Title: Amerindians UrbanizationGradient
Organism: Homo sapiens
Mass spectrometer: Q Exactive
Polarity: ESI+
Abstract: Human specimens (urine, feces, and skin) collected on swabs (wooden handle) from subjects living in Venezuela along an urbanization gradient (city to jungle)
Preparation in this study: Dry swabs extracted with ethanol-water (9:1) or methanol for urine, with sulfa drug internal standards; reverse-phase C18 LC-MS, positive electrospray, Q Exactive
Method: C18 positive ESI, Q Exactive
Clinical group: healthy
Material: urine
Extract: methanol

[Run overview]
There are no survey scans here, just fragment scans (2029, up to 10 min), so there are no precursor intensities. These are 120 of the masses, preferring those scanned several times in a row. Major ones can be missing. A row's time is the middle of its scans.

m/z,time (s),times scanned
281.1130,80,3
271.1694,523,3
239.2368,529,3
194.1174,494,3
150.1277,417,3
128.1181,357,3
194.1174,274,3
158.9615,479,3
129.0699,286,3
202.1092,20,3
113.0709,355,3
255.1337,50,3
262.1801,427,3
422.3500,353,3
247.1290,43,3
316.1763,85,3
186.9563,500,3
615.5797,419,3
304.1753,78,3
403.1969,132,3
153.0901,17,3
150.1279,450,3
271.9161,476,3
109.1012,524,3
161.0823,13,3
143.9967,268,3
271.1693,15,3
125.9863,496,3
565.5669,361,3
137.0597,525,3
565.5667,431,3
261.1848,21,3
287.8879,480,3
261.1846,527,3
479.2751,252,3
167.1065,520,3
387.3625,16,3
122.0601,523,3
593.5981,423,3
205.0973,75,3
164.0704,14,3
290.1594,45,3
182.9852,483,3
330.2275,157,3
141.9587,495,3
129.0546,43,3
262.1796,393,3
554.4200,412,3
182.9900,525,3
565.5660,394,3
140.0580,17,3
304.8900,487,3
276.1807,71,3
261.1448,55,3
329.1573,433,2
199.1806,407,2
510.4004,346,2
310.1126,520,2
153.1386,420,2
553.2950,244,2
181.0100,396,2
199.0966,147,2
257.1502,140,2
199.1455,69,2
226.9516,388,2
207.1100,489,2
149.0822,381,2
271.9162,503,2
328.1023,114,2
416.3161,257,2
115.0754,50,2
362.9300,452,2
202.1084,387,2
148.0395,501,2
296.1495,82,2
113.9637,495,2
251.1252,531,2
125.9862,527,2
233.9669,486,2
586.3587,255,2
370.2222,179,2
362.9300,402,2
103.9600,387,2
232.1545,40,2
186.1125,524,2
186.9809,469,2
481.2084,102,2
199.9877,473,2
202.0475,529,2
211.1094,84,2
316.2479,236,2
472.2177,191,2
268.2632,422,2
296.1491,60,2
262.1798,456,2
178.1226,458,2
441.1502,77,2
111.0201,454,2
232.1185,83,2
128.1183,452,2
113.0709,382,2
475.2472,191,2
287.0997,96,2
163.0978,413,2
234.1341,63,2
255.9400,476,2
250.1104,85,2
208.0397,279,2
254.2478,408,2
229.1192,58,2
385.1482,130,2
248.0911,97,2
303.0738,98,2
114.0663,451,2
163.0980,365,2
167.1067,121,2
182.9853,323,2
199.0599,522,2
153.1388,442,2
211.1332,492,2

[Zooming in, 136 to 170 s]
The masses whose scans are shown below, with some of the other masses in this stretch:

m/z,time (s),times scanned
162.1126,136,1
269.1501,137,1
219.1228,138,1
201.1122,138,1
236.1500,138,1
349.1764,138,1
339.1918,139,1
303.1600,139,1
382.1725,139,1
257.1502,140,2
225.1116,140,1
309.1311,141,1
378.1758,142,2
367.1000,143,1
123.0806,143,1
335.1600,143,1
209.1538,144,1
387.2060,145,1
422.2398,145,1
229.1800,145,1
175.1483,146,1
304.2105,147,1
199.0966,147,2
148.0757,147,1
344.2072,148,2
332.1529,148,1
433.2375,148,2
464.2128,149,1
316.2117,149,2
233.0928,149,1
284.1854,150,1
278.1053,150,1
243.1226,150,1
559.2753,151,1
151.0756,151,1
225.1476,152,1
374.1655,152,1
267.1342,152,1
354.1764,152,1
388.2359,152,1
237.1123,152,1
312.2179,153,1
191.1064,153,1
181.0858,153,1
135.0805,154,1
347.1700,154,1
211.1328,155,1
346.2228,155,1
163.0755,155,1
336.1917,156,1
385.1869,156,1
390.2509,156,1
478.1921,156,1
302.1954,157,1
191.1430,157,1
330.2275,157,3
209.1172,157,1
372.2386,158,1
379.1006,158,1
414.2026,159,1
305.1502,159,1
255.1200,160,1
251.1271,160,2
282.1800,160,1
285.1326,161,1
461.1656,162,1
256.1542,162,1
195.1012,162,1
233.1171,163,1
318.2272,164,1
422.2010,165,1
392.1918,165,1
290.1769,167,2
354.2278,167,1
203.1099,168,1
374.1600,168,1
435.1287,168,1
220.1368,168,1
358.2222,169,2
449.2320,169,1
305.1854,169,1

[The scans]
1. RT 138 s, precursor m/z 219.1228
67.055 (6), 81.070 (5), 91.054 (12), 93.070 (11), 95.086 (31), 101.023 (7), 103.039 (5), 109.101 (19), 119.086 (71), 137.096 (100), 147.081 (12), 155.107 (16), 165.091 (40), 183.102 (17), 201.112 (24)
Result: [M+H]+ of C10H18O5; a weak lead is 4-hydroxydecanedioic acid, O=C(O)CCCCCC(O)CCC(=O)O or something close to it. Estimated probability 0.69. Likely class: Hydroxy acids and derivatives.
Annotated peaks:
- 201.112 = C10H17O4+ loss of H2O
- 183.102 = C10H15O3+ loss of 2 H2O
- 165.091 = C10H13O2+ loss of 3 H2O
- 155.107 = C9H15O2+ loss of CH2O2 + H2O
- 147.081 = C10H11O+
- 137.096 = C9H13O+
- 119.086 = C9H11+
- 109.101 = C8H13+ loss of C2H6O5
- 103.039 = C4H7O3+ loss of C6H12O2
- 101.023 = C4H5O3+ loss of C6H14O2
- 95.086 = C7H11+ loss of C3H8O5
- 93.070 = C7H9+
- 91.054 = C7H7+
- 81.070 = C6H9+ loss of C4H10O5
- 67.055 = C5H7+ loss of C5H12O5

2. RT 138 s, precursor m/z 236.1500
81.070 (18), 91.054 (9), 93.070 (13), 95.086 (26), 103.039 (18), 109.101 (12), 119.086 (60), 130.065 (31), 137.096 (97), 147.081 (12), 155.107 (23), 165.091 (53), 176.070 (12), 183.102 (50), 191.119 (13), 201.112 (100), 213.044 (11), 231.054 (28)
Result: Comes out with scan 1, and together they fit one molecule, C10H18O5, as [M+H]+ there and [M+NH4]+ here. That would make the ion C10H22NO5+.
Annotated peaks:
- 201.112 = C10H17O4+ loss of H2O + NH3
- 183.102 = C10H15O3+ loss of 2 H2O + NH3
- 165.091 = C10H13O2+
- 155.107 = C9H15O2+
- 147.081 = C10H11O+
- 137.096 = C9H13O+
- 119.086 = C9H11+
- 109.101 = C8H13+
- 103.039 = C4H7O3+ loss of C6H15NO2
- 95.086 = C7H11+
- 93.070 = C7H9+
- 91.054 = C7H7+
- 81.070 = C6H9+
Possible structures for C10H18O5 [M+NH4]+ (probability):
- Hydroxysebacic acid, O=C(O)CCCCCCC(O)CC(=O)O (0.20)
- 4-hydroxydecanedioic acid, O=C(O)CCCCCC(O)CCC(=O)O (0.04)
- something else (0.76)

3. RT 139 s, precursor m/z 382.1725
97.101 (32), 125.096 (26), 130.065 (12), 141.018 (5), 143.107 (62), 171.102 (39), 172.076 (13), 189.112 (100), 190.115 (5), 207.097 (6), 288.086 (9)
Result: Ion C15H28NO10+, likely [M+NH4]+ of C15H24O10; structure open. A better scan would help confirm this. Estimated probability 0.84.
Annotated peaks:
- 189.112 = C9H17O4+ loss of C6H11NO6
- 172.076 = C11H10NO+
- 171.102 = C9H15O3+
- 143.107 = C8H15O2+
- 141.018 = C6H5O4+
- 125.096 = C8H13O+
- 97.101 = C7H13+

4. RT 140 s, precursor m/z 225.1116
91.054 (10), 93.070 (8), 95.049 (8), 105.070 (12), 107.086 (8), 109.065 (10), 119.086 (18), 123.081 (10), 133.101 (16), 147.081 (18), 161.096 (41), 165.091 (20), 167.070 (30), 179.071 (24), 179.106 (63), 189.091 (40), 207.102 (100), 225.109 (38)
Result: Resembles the [M+H]+ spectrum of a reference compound (CC(C(=O)O)=C1CCC2(C)CCC(O)C(C)C2C1=O, m/z 267.1591); the precursor differs by -C3H6. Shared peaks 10, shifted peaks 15. Likely C12H16O4, observed as [M+H]+. The scaffold is a hypothesis.
Annotated peaks:
- 207.102 = C12H15O3+ loss of H2O
- 189.091 = C12H13O2+ loss of 2 H2O
- 179.106 = C11H15O2+ loss of CH2O2
- 165.091 = C10H13O2+ loss of C2H4O2
- 161.096 = C11H13O+ loss of CH2O2 + H2O
- 147.081 = C10H11O+ loss of C2H6O3
- 133.101 = C10H13+ loss of C2H4O4
- 123.081 = C8H11O+ loss of C4H6O3
- 119.086 = C9H11+ loss of C3H6O4
- 109.065 = C7H9O+ loss of C5H8O3
- 107.086 = C8H11+ loss of C4H6O4
- 105.070 = C8H9+ loss of C4H8O4
- 95.049 = C6H7O+ loss of C6H10O3
- 93.070 = C7H9+ loss of C5H8O4
- 91.054 = C7H7+ loss of C5H10O4

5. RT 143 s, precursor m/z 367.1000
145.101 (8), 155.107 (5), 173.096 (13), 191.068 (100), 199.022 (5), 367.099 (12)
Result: Ion C15H20NaO9+, likely [M+Na]+ of C15H20O9; structure open. Estimated probability 0.99.
Annotated peaks:
- 367.099 = precursor
- 199.022 = C6H8NaO6+ loss of C9H12O3
- 191.068 = C9H12NaO3+ loss of C6H8O6
- 173.096 = C12H13O+ loss of C3H7NaO8
- 155.107 = C9H15O2+
- 145.101 = C11H13+

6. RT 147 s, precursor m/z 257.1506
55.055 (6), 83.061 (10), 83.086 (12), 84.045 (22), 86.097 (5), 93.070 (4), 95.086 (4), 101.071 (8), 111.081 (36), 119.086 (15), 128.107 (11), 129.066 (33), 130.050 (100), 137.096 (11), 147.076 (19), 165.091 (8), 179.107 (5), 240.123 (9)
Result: Ion C12H21N2O4+, likely [M+H]+ of C12H20N2O4; structure open. Estimated probability 0.72. Likely class: Carboxylic acids and derivatives.
Annotated peaks:
- 240.123 = C12H18NO4+ loss of NH3
- 179.107 = C11H15O2+ loss of CH6N2O2
- 165.091 = C10H13O2+ loss of C2H8N2O2
- 147.076 = C5H11N2O3+ loss of C7H10O
- 137.096 = C9H13O+ loss of C3H8N2O3
- 130.050 = C5H8NO3+ loss of C7H13NO
- 129.066 = C5H9N2O2+ loss of C7H12O2
- 128.107 = C7H14NO+ loss of C5H7NO3
- 119.086 = C9H11+ loss of C3H10N2O4
- 111.081 = C7H11O+ loss of C5H10N2O3
- 101.071 = C4H9N2O+ loss of C8H12O3
- 95.086 = C7H11+ loss of C5H10N2O4
- 93.070 = C7H9+ loss of C5H12N2O4
- 86.097 = C5H12N+ loss of C7H9NO4
- 84.045 = C4H6NO+ loss of C8H15NO3
- 83.086 = C6H11+ loss of C6H10N2O4
- 83.061 = C4H7N2+ loss of C8H14O4
- 55.055 = C4H7+
Possible structures for C12H20N2O4 [M+H]+ (probability):
- N(2)-[(2E)-3-methylhex-2-enoyl]-glutamine, CCCC(C)=CC(=O)NC(CCC(N)=O)C(=O)O (0.17)
- 5-amino-2-(hept-2-enoylamino)-5-oxopentanoic acid, CCCCC=CC(=O)NC(CCC(N)=O)C(=O)O (in silico) (0.06)
- something else (0.77)

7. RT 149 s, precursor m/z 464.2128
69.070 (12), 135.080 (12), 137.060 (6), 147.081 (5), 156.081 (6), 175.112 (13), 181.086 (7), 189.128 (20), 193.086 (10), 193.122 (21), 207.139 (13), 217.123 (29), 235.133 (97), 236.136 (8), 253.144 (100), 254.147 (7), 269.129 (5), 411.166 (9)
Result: Formula only (level 4): C20H30O11, [M+NH4]+.
Annotated peaks:
- 411.166 = C20H27O9+ loss of 2 H2O + NH3
- 253.144 = C14H21O4+
- 235.133 = C14H19O3+
- 217.123 = C14H17O2+
- 207.139 = C13H19O2+
- 193.122 = C12H17O2+
- 193.086 = C11H13O3+
- 189.128 = C13H17O+
- 181.086 = C10H13O3+
- 175.112 = C12H15O+
- 156.081 = C11H10N+
- 147.081 = C10H11O+
- 137.060 = C8H9O2+
- 135.080 = C9H11O+
- 69.070 = C5H9+

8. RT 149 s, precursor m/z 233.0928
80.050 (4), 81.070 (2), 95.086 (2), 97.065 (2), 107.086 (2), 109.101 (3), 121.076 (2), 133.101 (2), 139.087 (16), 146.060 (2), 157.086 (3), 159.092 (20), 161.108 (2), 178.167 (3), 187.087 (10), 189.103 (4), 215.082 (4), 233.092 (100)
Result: Ion C12H13N2O3+, likely [M+H]+ of C12H12N2O3; structure open. Estimated probability 0.96. Likely class: Furans.
Annotated peaks:
- 233.092 = precursor
- 215.082 = C12H11N2O2+ loss of H2O
- 189.103 = C11H13N2O+ loss of CO2
- 187.087 = C11H11N2O+ loss of CH2O2
- 161.108 = C10H13N2+ loss of C2O3
- 159.092 = C10H11N2+ loss of C2H2O3
- 146.060 = C9H8NO+ loss of C3H5NO2
- 133.101 = C10H13+ loss of C2N2O3
- 121.076 = C7H9N2+ loss of C5H4O3
- 107.086 = C8H11+ loss of C4H2N2O3
- 97.065 = C6H9O+ loss of C6H4N2O2
- 81.070 = C6H9+ loss of C6H4N2O3
- 80.050 = C5H6N+ loss of C7H7NO3

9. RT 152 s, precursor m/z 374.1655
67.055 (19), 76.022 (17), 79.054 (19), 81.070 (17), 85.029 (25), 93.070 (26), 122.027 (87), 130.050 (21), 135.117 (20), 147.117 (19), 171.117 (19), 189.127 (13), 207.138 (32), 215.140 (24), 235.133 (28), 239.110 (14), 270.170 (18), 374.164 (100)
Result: The ion is C17H28NO6S+. Estimated probability 0.99. Likely class: Carboxylic acids and derivatives.
Annotated peaks:
- 374.164 = precursor
- 270.170 = C14H24NO4+ loss of C3H4O2S
- 239.110 = C13H19O2S+ loss of C4H9NO4
- 235.133 = C14H19O3+ loss of C3H9NO3S
- 207.138 = C13H19O2+ loss of C4H9NO4S
- 189.127 = C13H17O+ loss of C4H11NO5S
- 171.117 = C13H15+
- 147.117 = C11H15+
- 135.117 = C10H15+
- 130.050 = C5H8NO3+
- 122.027 = C3H8NO2S+
- 93.070 = C7H9+
- 85.029 = C4H5O2+
- 81.070 = C6H9+
- 79.054 = C6H7+
- 76.022 = C2H6NS+
- 67.055 = C5H7+

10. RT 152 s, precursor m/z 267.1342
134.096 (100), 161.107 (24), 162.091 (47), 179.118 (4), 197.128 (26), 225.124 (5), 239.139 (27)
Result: Ion C13H19N2O4+, likely [M+H]+ of C13H18N2O4; structure open. Estimated probability 0.91. Likely class: Carboxylic acids and derivatives.
Annotated peaks:
- 239.139 = C12H19N2O3+ loss of CO
- 225.124 = C11H17N2O3+ loss of C2H2O
- 197.128 = C10H17N2O2+ loss of C3H2O2
- 179.118 = C10H15N2O+ loss of C3H4O3
- 162.091 = C10H12NO+ loss of C3H7NO3
- 161.107 = C10H13N2+ loss of C3H6O4
- 134.096 = C9H12N+ loss of C4H7NO4
Possible structures for C13H18N2O4 [M+H]+ (probability):
- CC(=O)NC(CCCCn1cccc1C=O)C(=O)O (in silico) (0.19)
- something else (0.81)

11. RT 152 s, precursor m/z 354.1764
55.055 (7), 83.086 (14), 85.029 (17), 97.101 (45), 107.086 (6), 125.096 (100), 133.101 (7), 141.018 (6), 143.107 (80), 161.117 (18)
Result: Ion C14H28NO9+, likely [M+NH4]+ of C14H24O9; structure open. Estimated probability 0.99.
Annotated peaks:
- 161.117 = C8H17O3+ loss of C6H11NO6
- 143.107 = C8H15O2+
- 141.018 = C6H5O4+
- 133.101 = C10H13+
- 125.096 = C8H13O+
- 107.086 = C8H11+
- 97.101 = C7H13+
- 85.029 = C4H5O2+
- 83.086 = C6H11+
- 55.055 = C4H7+

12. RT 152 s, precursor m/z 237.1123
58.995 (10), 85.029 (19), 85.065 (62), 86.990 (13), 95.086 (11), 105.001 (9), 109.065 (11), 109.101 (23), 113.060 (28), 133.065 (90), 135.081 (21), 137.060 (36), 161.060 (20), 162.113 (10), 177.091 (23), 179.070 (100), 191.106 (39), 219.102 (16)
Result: Ion C13H17O4+, likely [M+H]+ of C13H16O4; structure open. Estimated probability 0.79.
Annotated peaks:
- 219.102 = C13H15O3+ loss of H2O
- 191.106 = C12H15O2+ loss of CH2O2
- 179.070 = C10H11O3+ loss of C3H6O
- 177.091 = C11H13O2+ loss of C2H4O2
- 161.060 = C10H9O2+ loss of C3H8O2
- 137.060 = C8H9O2+ loss of C5H8O2
- 135.081 = C9H11O+ loss of C4H6O3
- 133.065 = C9H9O+ loss of C4H8O3
- 113.060 = C6H9O2+ loss of C7H8O2
- 109.101 = C8H13+ loss of C5H4O4
- 109.065 = C7H9O+ loss of C6H8O3
- 95.086 = C7H11+ loss of C6H6O4
- 85.065 = C5H9O+ loss of C8H8O3
- 85.029 = C4H5O2+ loss of C9H12O2

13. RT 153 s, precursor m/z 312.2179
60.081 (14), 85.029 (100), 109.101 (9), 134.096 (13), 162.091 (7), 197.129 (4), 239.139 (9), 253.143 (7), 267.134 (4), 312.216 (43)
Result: acylcarnitine; CAR 10:2; C17H29NO4; [M+H]+.
Annotated peaks:
- 312.216 = precursor
- 253.143 = C14H21O4+ loss of C3H9N
- 162.091 = C10H12NO+
- 134.096 = C9H12N+ loss of C8H18O4
- 109.101 = C8H13+
- 85.029 = C4H5O2+
- 60.081 = C3H10N+

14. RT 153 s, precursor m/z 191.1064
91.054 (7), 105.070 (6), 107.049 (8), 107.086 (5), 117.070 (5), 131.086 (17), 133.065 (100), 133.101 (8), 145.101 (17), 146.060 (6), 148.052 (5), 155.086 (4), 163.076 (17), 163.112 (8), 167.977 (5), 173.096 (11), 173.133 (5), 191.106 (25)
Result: The ion is C12H15O2+. Estimated probability 1.00.
Annotated peaks:
- 191.106 = precursor
- 173.096 = C12H13O+ loss of H2O
- 163.112 = C11H15O+ loss of CO
- 163.076 = C10H11O2+ loss of C2H4
- 155.086 = C12H11+ loss of 2 H2O
- 145.101 = C11H13+ loss of CH2O2
- 133.101 = C10H13+ loss of C2H2O2
- 133.065 = C9H9O+ loss of C3H6O
- 131.086 = C10H11+ loss of C2H4O2
- 117.070 = C9H9+ loss of C3H6O2
- 107.086 = C8H11+ loss of C4H4O2
- 107.049 = C7H7O+ loss of C5H8O
- 105.070 = C8H9+ loss of C4H6O2
- 91.054 = C7H7+ loss of C5H8O2

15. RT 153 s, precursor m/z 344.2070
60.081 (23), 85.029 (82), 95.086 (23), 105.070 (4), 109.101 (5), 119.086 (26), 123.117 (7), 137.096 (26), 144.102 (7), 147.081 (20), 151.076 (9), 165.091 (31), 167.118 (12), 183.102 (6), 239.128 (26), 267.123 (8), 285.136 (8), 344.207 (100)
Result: Fragments are those of a acylcarnitine. Mass fits CAR 10:2;O2, C17H29NO6, as [M+H]+. The places of the oxygens and of any double bond are not determined.
Annotated peaks:
- 344.207 = precursor
- 267.123 = C14H19O5+
- 239.128 = C13H19O4+ loss of C4H11NO2
- 183.102 = C10H15O3+ loss of C7H15NO3
- 165.091 = C10H13O2+ loss of C7H17NO4
- 151.076 = C9H11O2+ loss of C8H19NO4
- 147.081 = C10H11O+
- 144.102 = C7H14NO2+
- 137.096 = C9H13O+
- 123.117 = C9H15+
- 119.086 = C9H11+
- 109.101 = C8H13+
- 105.070 = C8H9+
- 95.086 = C7H11+
- 85.029 = C4H5O2+
- 60.081 = C3H10N+

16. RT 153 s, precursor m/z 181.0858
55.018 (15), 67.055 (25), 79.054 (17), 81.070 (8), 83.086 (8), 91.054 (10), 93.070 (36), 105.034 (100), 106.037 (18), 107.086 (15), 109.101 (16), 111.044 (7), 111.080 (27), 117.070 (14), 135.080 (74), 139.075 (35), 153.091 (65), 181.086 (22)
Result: The ion is C10H13O3+. Estimated probability 1.00.
Annotated peaks:
- 181.086 = precursor
- 153.091 = C9H13O2+ loss of CO
- 139.075 = C8H11O2+ loss of C2H2O
- 135.080 = C9H11O+ loss of CH2O2
- 117.070 = C9H9+ loss of CH2O2 + H2O
- 111.080 = C7H11O+ loss of C3H2O2
- 111.044 = C6H7O2+ loss of C4H6O
- 109.101 = C8H13+ loss of C2O3
- 107.086 = C8H11+ loss of C2H2O3
- 105.034 = C7H5O+ loss of C3H8O2
- 93.070 = C7H9+ loss of C3H4O3
- 91.054 = C7H7+ loss of C3H6O3
- 83.086 = C6H11+ loss of C4H2O3
- 81.070 = C6H9+ loss of C4H4O3
- 79.054 = C6H7+ loss of C4H6O3
- 67.055 = C5H7+ loss of C5H6O3
- 55.018 = C3H3O+ loss of C7H10O2

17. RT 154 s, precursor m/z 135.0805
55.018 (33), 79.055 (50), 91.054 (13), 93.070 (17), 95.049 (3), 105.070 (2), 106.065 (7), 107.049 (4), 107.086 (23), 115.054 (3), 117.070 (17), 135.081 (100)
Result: The ion is C9H11O+. Estimated probability 0.99.
Annotated peaks:
- 135.081 = precursor
- 117.070 = C9H9+ loss of H2O
- 107.086 = C8H11+ loss of CO
- 107.049 = C7H7O+ loss of C2H4
- 105.070 = C8H9+ loss of CH2O
- 95.049 = C6H7O+ loss of C3H4
- 93.070 = C7H9+ loss of C2H2O
- 91.054 = C7H7+ loss of C2H4O
- 79.055 = C6H7+ loss of C3H4O
- 55.018 = C3H3O+ loss of C6H8

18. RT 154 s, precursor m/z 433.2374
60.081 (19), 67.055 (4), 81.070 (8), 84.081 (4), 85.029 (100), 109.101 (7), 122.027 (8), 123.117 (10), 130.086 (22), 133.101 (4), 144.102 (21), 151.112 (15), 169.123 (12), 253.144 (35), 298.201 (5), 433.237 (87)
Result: Ion C20H37N2O6S+, likely [M+H]+ of C20H36N2O6S; structure open. Estimated probability 0.93.
Annotated peaks:
- 433.237 = precursor
- 298.201 = C16H28NO4+ loss of C4H9NO2S
- 253.144 = C14H21O4+ loss of C6H16N2O2S
- 169.123 = C10H17O2+
- 151.112 = C10H15O+
- 144.102 = C7H14NO2+
- 133.101 = C10H13+
- 130.086 = C6H12NO2+
- 123.117 = C9H15+
- 122.027 = C3H8NO2S+
- 109.101 = C8H13+
- 85.029 = C4H5O2+
- 84.081 = C5H10N+
- 81.070 = C6H9+
- 67.055 = C5H7+
- 60.081 = C3H10N+
Possible structures for C20H36N2O6S [M+H]+ (probability):
- CCCCCC=CC(CC(=O)OC(CC(=O)[O-])C[N+](C)(C)C)SCC(N)C(=O)O (in silico) (0.14)
- CCCCCC=CC(CC(=O)OC(CCC(=O)[O-])[N+](C)(C)C)SCC(N)C(=O)O (in silico) (0.03)
- something else (0.83)

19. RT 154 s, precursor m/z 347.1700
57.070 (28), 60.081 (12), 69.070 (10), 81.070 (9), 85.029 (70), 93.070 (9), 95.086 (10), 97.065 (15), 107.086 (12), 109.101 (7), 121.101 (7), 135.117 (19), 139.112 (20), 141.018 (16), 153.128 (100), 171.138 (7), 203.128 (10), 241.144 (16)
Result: The ion is C16H27O8+. Estimated probability 0.99.
Annotated peaks:
- 241.144 = C13H21O4+ loss of C3H6O4
- 203.128 = C10H19O4+ loss of C6H8O4
- 171.138 = C10H19O2+ loss of C6H8O6
- 153.128 = C10H17O+ loss of C6H10O7
- 141.018 = C6H5O4+
- 139.112 = C9H15O+
- 135.117 = C10H15+
- 121.101 = C9H13+
- 109.101 = C8H13+
- 107.086 = C8H11+
- 97.065 = C6H9O+
- 95.086 = C7H11+
- 93.070 = C7H9+
- 85.029 = C4H5O2+
- 81.070 = C6H9+
- 69.070 = C5H9+
- 57.070 = C4H9+

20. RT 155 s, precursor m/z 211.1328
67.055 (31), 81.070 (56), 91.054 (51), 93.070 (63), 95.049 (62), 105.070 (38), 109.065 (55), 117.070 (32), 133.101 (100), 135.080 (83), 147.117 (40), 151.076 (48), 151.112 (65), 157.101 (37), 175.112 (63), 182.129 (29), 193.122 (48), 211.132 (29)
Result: Ion C12H19O3+, likely [M+H]+ of C12H18O3; structure open. Estimated probability 0.77.
Annotated peaks:
- 211.132 = precursor
- 193.122 = C12H17O2+ loss of H2O
- 175.112 = C12H15O+ loss of 2 H2O
- 157.101 = C12H13+ loss of 3 H2O
- 151.112 = C10H15O+ loss of C2H4O2
- 151.076 = C9H11O2+ loss of C3H8O
- 147.117 = C11H15+ loss of CH2O2 + H2O
- 135.080 = C9H11O+ loss of C3H8O2
- 133.101 = C10H13+ loss of C2H6O3
- 117.070 = C9H9+
- 109.065 = C7H9O+ loss of C5H10O2
- 105.070 = C8H9+ loss of C4H10O3
- 95.049 = C6H7O+ loss of C6H12O2
- 93.070 = C7H9+ loss of C5H10O3
- 91.054 = C7H7+ loss of C5H12O3
- 81.070 = C6H9+ loss of C6H10O3
- 67.055 = C5H7+ loss of C7H12O3

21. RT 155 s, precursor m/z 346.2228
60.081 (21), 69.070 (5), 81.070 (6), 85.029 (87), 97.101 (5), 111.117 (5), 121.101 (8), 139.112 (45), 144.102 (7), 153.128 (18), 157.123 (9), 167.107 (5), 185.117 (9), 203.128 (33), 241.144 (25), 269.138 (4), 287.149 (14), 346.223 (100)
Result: acylcarnitine; CAR 10:1;O2; C17H31NO6; [M+H]+. Only the carbons, unsaturation and extra oxygens of the chain are known.
Annotated peaks:
- 346.223 = precursor
- 287.149 = C14H23O6+ loss of C3H9N
- 269.138 = C14H21O5+
- 241.144 = C13H21O4+ loss of C4H11NO2
- 203.128 = C10H19O4+ loss of C7H13NO2
- 185.117 = C10H17O3+ loss of C7H15NO3
- 167.107 = C10H15O2+ loss of C7H17NO4
- 157.123 = C9H17O2+ loss of C8H15NO4
- 153.128 = C10H17O+ loss of C7H15NO5
- 144.102 = C7H14NO2+
- 139.112 = C9H15O+
- 121.101 = C9H13+
- 111.117 = C8H15+
- 97.101 = C7H13+
- 85.029 = C4H5O2+
- 81.070 = C6H9+
- 69.070 = C5H9+
- 60.081 = C3H10N+

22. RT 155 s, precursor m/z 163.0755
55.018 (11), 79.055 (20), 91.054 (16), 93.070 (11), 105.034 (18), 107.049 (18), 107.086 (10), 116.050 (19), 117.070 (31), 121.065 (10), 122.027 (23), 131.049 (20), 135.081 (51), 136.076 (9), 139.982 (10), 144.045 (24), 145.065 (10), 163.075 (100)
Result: The ion is C10H11O2+. Estimated probability 1.00.
Annotated peaks:
- 163.075 = precursor
- 145.065 = C10H9O+ loss of H2O
- 135.081 = C9H11O+ loss of CO
- 131.049 = C9H7O+ loss of CH4O
- 121.065 = C8H9O+ loss of C2H2O
- 117.070 = C9H9+ loss of CH2O2
- 107.086 = C8H11+ loss of C2O2
- 107.049 = C7H7O+ loss of C3H4O
- 105.034 = C7H5O+ loss of C3H6O
- 93.070 = C7H9+ loss of C3H2O2
- 91.054 = C7H7+ loss of C3H4O2
- 79.055 = C6H7+ loss of C4H4O2
- 55.018 = C3H3O+ loss of C7H8O

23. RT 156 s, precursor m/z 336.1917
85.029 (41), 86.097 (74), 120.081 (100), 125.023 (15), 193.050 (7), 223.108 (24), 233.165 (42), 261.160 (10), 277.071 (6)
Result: Ion C17H26N3O4+, likely [M+H]+ of C17H25N3O4; structure open. Estimated probability 0.98. Likely class: Polypeptides.
Annotated peaks:
- 261.160 = C15H21N2O2+ loss of C2H5NO2
- 233.165 = C14H21N2O+ loss of C3H5NO3
- 223.108 = C11H15N2O3+ loss of C6H11NO
- 193.050 = C10H9O4+ loss of C7H17N3
- 125.023 = C6H5O3+
- 120.081 = C8H10N+
- 86.097 = C5H12N+
- 85.029 = C4H5O2+
Possible structures for C17H25N3O4 [M+H]+ (probability):
- Ile-Phe-Gly, CCC(C)C(N)C(=O)NC(Cc1ccccc1)C(=O)NCC(=O)O (0.48)
- something else (0.52)

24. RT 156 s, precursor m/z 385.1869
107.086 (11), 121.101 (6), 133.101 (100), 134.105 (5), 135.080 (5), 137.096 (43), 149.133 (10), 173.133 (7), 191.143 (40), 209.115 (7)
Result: Level 3: related to the [M+H-H2O]+ ion of a known compound, CC(=O)CCC1=C(C)C(OC2OC(CO)C(O)C(O)C2O)C(O)CC1(C)C, with +O -H2 (+13.9793 Da). 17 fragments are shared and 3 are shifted. That gives C19H29O8+. The scaffold is a hypothesis.
Annotated peaks:
- 191.143 = C13H19O+ loss of C6H10O7
- 173.133 = C13H17+
- 149.133 = C11H17+
- 137.096 = C9H13O+
- 135.080 = C9H11O+
- 133.101 = C10H13+
- 121.101 = C9H13+
- 107.086 = C8H11+

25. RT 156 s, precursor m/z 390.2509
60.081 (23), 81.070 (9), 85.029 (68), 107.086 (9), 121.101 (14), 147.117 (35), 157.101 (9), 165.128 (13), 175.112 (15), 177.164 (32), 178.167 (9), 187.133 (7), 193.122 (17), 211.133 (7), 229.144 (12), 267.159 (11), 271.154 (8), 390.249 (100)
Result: Ion C19H36NO7+, likely [M+H]+ of C19H35NO7; structure open. Estimated probability 0.97.
Annotated peaks:
- 390.249 = precursor
- 271.154 = C14H23O5+ loss of C5H13NO2
- 229.144 = C12H21O4+ loss of C7H15NO3
- 211.133 = C12H19O3+ loss of C7H17NO4
- 193.122 = C12H17O2+
- 187.133 = C10H19O3+
- 177.164 = C13H21+
- 175.112 = C12H15O+
- 165.128 = C11H17O+
- 157.101 = C12H13+
- 147.117 = C11H15+
- 121.101 = C9H13+
- 107.086 = C8H11+
- 85.029 = C4H5O2+
- 81.070 = C6H9+
- 60.081 = C3H10N+

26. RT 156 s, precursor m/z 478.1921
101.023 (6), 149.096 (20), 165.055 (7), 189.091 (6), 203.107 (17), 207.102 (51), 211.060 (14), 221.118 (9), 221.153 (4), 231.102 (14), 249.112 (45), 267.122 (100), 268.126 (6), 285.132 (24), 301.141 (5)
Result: Ion C20H32NO12+, likely [M+NH4]+ of C20H28O12; structure open. Estimated probability 0.99.
Annotated peaks:
- 267.122 = C14H19O5+
- 249.112 = C14H17O4+
- 231.102 = C14H15O3+
- 221.153 = C14H21O2+
- 221.118 = C13H17O3+
- 211.060 = C10H11O5+
- 207.102 = C12H15O3+
- 203.107 = C13H15O2+
- 189.091 = C12H13O2+
- 165.055 = C9H9O3+
- 149.096 = C10H13O+
- 101.023 = C4H5O3+

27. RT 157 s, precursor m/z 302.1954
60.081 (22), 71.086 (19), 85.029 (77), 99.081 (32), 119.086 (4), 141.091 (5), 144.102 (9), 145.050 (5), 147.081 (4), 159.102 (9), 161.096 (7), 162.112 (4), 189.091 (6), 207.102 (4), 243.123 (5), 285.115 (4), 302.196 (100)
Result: CAR 8:1;O, C15H27NO5, [M+H]+; acylcarnitine by its class-specific fragments. The places of the oxygens and of any double bond are not determined.
Annotated peaks:
- 302.196 = precursor
- 243.123 = C12H19O5+ loss of C3H9N
- 207.102 = C12H15O3+
- 189.091 = C12H13O2+
- 162.112 = C7H16NO3+ loss of C8H12O2
- 161.096 = C11H13O+
- 159.102 = C8H15O3+ loss of C7H13NO2
- 147.081 = C10H11O+
- 145.050 = C6H9O4+ loss of C9H19NO
- 144.102 = C7H14NO2+ loss of C8H14O3
- 141.091 = C8H13O2+ loss of C7H15NO3
- 119.086 = C9H11+
- 99.081 = C6H11O+
- 85.029 = C4H5O2+
- 71.086 = C5H11+
- 60.081 = C3H10N+

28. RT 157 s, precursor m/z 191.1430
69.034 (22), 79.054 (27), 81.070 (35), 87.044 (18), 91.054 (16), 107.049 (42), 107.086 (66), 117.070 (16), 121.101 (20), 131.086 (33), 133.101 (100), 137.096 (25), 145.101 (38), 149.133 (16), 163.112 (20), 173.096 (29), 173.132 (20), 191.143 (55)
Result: The ion is C13H19O+. Estimated probability 1.00.
Annotated peaks:
- 191.143 = precursor
- 173.132 = C13H17+ loss of H2O
- 163.112 = C11H15O+ loss of C2H4
- 149.133 = C11H17+ loss of C2H2O
- 145.101 = C11H13+ loss of C2H6O
- 137.096 = C9H13O+ loss of C4H6
- 133.101 = C10H13+ loss of C3H6O
- 131.086 = C10H11+ loss of C3H8O
- 121.101 = C9H13+ loss of C4H6O
- 117.070 = C9H9+ loss of C4H10O
- 107.086 = C8H11+ loss of C5H8O
- 107.049 = C7H7O+ loss of C6H12
- 91.054 = C7H7+ loss of C6H12O
- 81.070 = C6H9+ loss of C7H10O
- 79.054 = C6H7+ loss of C7H12O
- 69.034 = C4H5O+ loss of C9H14

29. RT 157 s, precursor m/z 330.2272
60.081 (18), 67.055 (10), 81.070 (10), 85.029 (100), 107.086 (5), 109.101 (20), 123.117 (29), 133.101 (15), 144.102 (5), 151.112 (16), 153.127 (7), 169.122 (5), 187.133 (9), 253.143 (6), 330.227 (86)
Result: Level 3: CAR 10:1;O | C17H31NO5 | [M+H]+. Only the carbons, unsaturation and extra oxygens of the chain are known.
Annotated peaks:
- 330.227 = precursor
- 253.143 = C14H21O4+
- 187.133 = C10H19O3+ loss of C7H13NO2
- 169.122 = C10H17O2+ loss of C7H15NO3
- 153.127 = C10H17O+ loss of C7H15NO4
- 151.112 = C10H15O+ loss of C7H17NO4
- 144.102 = C7H14NO2+ loss of C10H18O3
- 133.101 = C10H13+
- 123.117 = C9H15+
- 109.101 = C8H13+
- 107.086 = C8H11+
- 85.029 = C4H5O2+
- 81.070 = C6H9+
- 67.055 = C5H7+
- 60.081 = C3H10N+

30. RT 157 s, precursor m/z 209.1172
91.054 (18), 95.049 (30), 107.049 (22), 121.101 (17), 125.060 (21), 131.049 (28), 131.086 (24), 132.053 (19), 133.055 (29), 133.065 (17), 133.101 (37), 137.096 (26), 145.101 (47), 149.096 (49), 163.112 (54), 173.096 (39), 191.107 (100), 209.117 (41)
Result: The ion is C12H17O3+. Estimated probability 1.00.
Annotated peaks:
- 209.117 = precursor
- 191.107 = C12H15O2+ loss of H2O
- 173.096 = C12H13O+ loss of 2 H2O
- 163.112 = C11H15O+ loss of CH2O2
- 149.096 = C10H13O+ loss of C2H4O2
- 145.101 = C11H13+ loss of CH2O2 + H2O
- 137.096 = C9H13O+ loss of C3H4O2
- 133.101 = C10H13+ loss of C2H4O3
- 133.065 = C9H9O+ loss of C3H8O2
- 131.086 = C10H11+ loss of C2H6O3
- 131.049 = C9H7O+
- 125.060 = C7H9O2+ loss of C5H8O
- 121.101 = C9H13+ loss of C3H4O3
- 107.049 = C7H7O+ loss of C5H10O2
- 95.049 = C6H7O+ loss of C6H10O2
- 91.054 = C7H7+ loss of C5H10O3

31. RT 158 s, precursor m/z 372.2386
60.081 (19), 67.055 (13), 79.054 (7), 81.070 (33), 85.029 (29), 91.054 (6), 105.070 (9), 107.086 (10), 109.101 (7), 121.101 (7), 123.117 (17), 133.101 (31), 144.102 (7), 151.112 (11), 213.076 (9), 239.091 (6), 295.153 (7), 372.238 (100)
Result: Fragments are those of a acylcarnitine. Mass fits CAR 12:2;O2, C19H33NO6, as [M+H]+.
Annotated peaks:
- 372.238 = precursor
- 295.153 = C16H23O5+
- 213.076 = C10H13O5+ loss of C9H21NO
- 151.112 = C10H15O+
- 144.102 = C7H14NO2+
- 133.101 = C10H13+
- 123.117 = C9H15+
- 121.101 = C9H13+
- 109.101 = C8H13+
- 107.086 = C8H11+
- 105.070 = C8H9+
- 91.054 = C7H7+
- 85.029 = C4H5O2+
- 81.070 = C6H9+
- 79.054 = C6H7+
- 67.055 = C5H7+
- 60.081 = C3H10N+

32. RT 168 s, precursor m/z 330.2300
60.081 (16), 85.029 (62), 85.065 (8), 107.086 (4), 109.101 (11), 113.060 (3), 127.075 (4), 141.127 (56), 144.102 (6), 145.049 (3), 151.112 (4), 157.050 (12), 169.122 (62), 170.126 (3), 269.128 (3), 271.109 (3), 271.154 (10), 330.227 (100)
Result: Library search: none. Ranked ion formulas (unconfirmed): C16H33N3O2P+ 0.19. Low-mass fragments fit 151.112 C10H15O+, 141.127 C9H17O+, 127.075 C7H11O2+, 113.060 C6H9O2+, 109.101 C8H13+, 107.086 C8H11+, 85.065 C5H9O+, 85.029 C4H5O2+, 60.081 C3H10N+.

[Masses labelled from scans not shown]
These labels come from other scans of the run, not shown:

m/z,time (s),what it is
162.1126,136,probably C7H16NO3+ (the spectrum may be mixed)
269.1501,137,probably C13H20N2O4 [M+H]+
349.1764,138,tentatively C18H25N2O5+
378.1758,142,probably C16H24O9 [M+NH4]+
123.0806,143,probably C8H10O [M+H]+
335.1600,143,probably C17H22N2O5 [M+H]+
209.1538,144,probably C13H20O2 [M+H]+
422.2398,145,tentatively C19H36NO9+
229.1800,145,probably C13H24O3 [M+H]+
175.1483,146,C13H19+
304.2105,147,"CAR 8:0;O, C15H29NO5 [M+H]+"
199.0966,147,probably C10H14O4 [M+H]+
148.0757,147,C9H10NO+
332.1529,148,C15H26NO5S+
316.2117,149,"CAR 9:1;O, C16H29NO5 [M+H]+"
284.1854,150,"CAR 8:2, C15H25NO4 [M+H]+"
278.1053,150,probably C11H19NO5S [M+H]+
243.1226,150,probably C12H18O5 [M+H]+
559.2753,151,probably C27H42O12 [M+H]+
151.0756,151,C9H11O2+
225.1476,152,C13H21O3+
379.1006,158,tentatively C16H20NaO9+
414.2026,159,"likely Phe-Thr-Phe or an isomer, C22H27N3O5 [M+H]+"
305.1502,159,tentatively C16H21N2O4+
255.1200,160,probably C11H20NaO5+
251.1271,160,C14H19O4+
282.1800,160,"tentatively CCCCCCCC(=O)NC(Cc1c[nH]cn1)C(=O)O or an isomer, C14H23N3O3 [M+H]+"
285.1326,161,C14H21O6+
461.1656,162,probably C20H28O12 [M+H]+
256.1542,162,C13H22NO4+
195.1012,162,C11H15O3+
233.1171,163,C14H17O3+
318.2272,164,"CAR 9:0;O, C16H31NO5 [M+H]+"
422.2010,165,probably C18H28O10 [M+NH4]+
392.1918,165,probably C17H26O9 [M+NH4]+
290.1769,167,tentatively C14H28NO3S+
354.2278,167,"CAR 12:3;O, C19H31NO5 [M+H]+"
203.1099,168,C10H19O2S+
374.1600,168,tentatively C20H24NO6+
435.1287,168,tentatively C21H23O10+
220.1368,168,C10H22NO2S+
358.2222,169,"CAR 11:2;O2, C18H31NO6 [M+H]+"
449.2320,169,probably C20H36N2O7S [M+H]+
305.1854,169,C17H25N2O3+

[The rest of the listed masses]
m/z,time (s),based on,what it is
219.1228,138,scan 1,"tentatively 4-hydroxydecanedioic acid or an isomer, C10H18O5 [M+H]+"
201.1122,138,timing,probably [M+H-H2O]+ of the molecule that gives 219.1228 (tentatively 4-hydroxydecanedioic acid or an isomer)
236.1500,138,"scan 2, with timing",probably [M+NH4]+ of the molecule that gives 219.1228 (tentatively 4-hydroxydecanedioic acid or an isomer)
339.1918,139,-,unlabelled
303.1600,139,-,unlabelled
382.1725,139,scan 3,probably C15H24O10 [M+NH4]+
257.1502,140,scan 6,probably C12H20N2O4 [M+H]+
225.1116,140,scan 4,probably C12H16O4 [M+H]+
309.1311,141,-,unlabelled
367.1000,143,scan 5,probably C15H20O9 [M+Na]+
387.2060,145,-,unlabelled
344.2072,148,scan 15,"CAR 10:2;O2, C17H29NO6 [M+H]+"
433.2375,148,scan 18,probably C20H36N2O6S [M+H]+
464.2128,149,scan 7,probably C20H30O11 [M+NH4]+
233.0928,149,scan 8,probably C12H12N2O3 [M+H]+
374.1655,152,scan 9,C17H28NO6S+
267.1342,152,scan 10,probably C13H18N2O4 [M+H]+
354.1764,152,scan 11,probably C14H24O9 [M+NH4]+
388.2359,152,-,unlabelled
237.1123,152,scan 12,probably C13H16O4 [M+H]+
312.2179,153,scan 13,"CAR 10:2, C17H29NO4 [M+H]+"
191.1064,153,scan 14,C12H15O2+
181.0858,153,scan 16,C10H13O3+
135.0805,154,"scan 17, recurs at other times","C9H11O+ (perhaps background, or a peak's tail)"
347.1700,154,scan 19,C16H27O8+
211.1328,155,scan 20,probably C12H18O3 [M+H]+
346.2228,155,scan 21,"CAR 10:1;O2, C17H31NO6 [M+H]+"
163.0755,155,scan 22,C10H11O2+
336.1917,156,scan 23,probably C17H25N3O4 [M+H]+
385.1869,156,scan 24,C19H29O8+
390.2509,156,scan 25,probably C19H35NO7 [M+H]+
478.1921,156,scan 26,probably C20H28O12 [M+NH4]+
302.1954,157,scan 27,"CAR 8:1;O, C15H27NO5 [M+H]+"
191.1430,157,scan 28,C13H19O+
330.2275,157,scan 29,"CAR 10:1;O, C17H31NO5 [M+H]+"
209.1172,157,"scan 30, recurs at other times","C12H17O3+ (perhaps background, or a peak's tail)"
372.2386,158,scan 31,"CAR 12:2;O2, C19H33NO6 [M+H]+"

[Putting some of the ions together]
- At 138 s, 3 masses probably come from one molecule, tentatively 4-hydroxydecanedioic acid or an isomer (C10H18O5): 219.1228 [M+H]+, 236.1500 [M+NH4]+ and 201.1122 [M+H-H2O]+.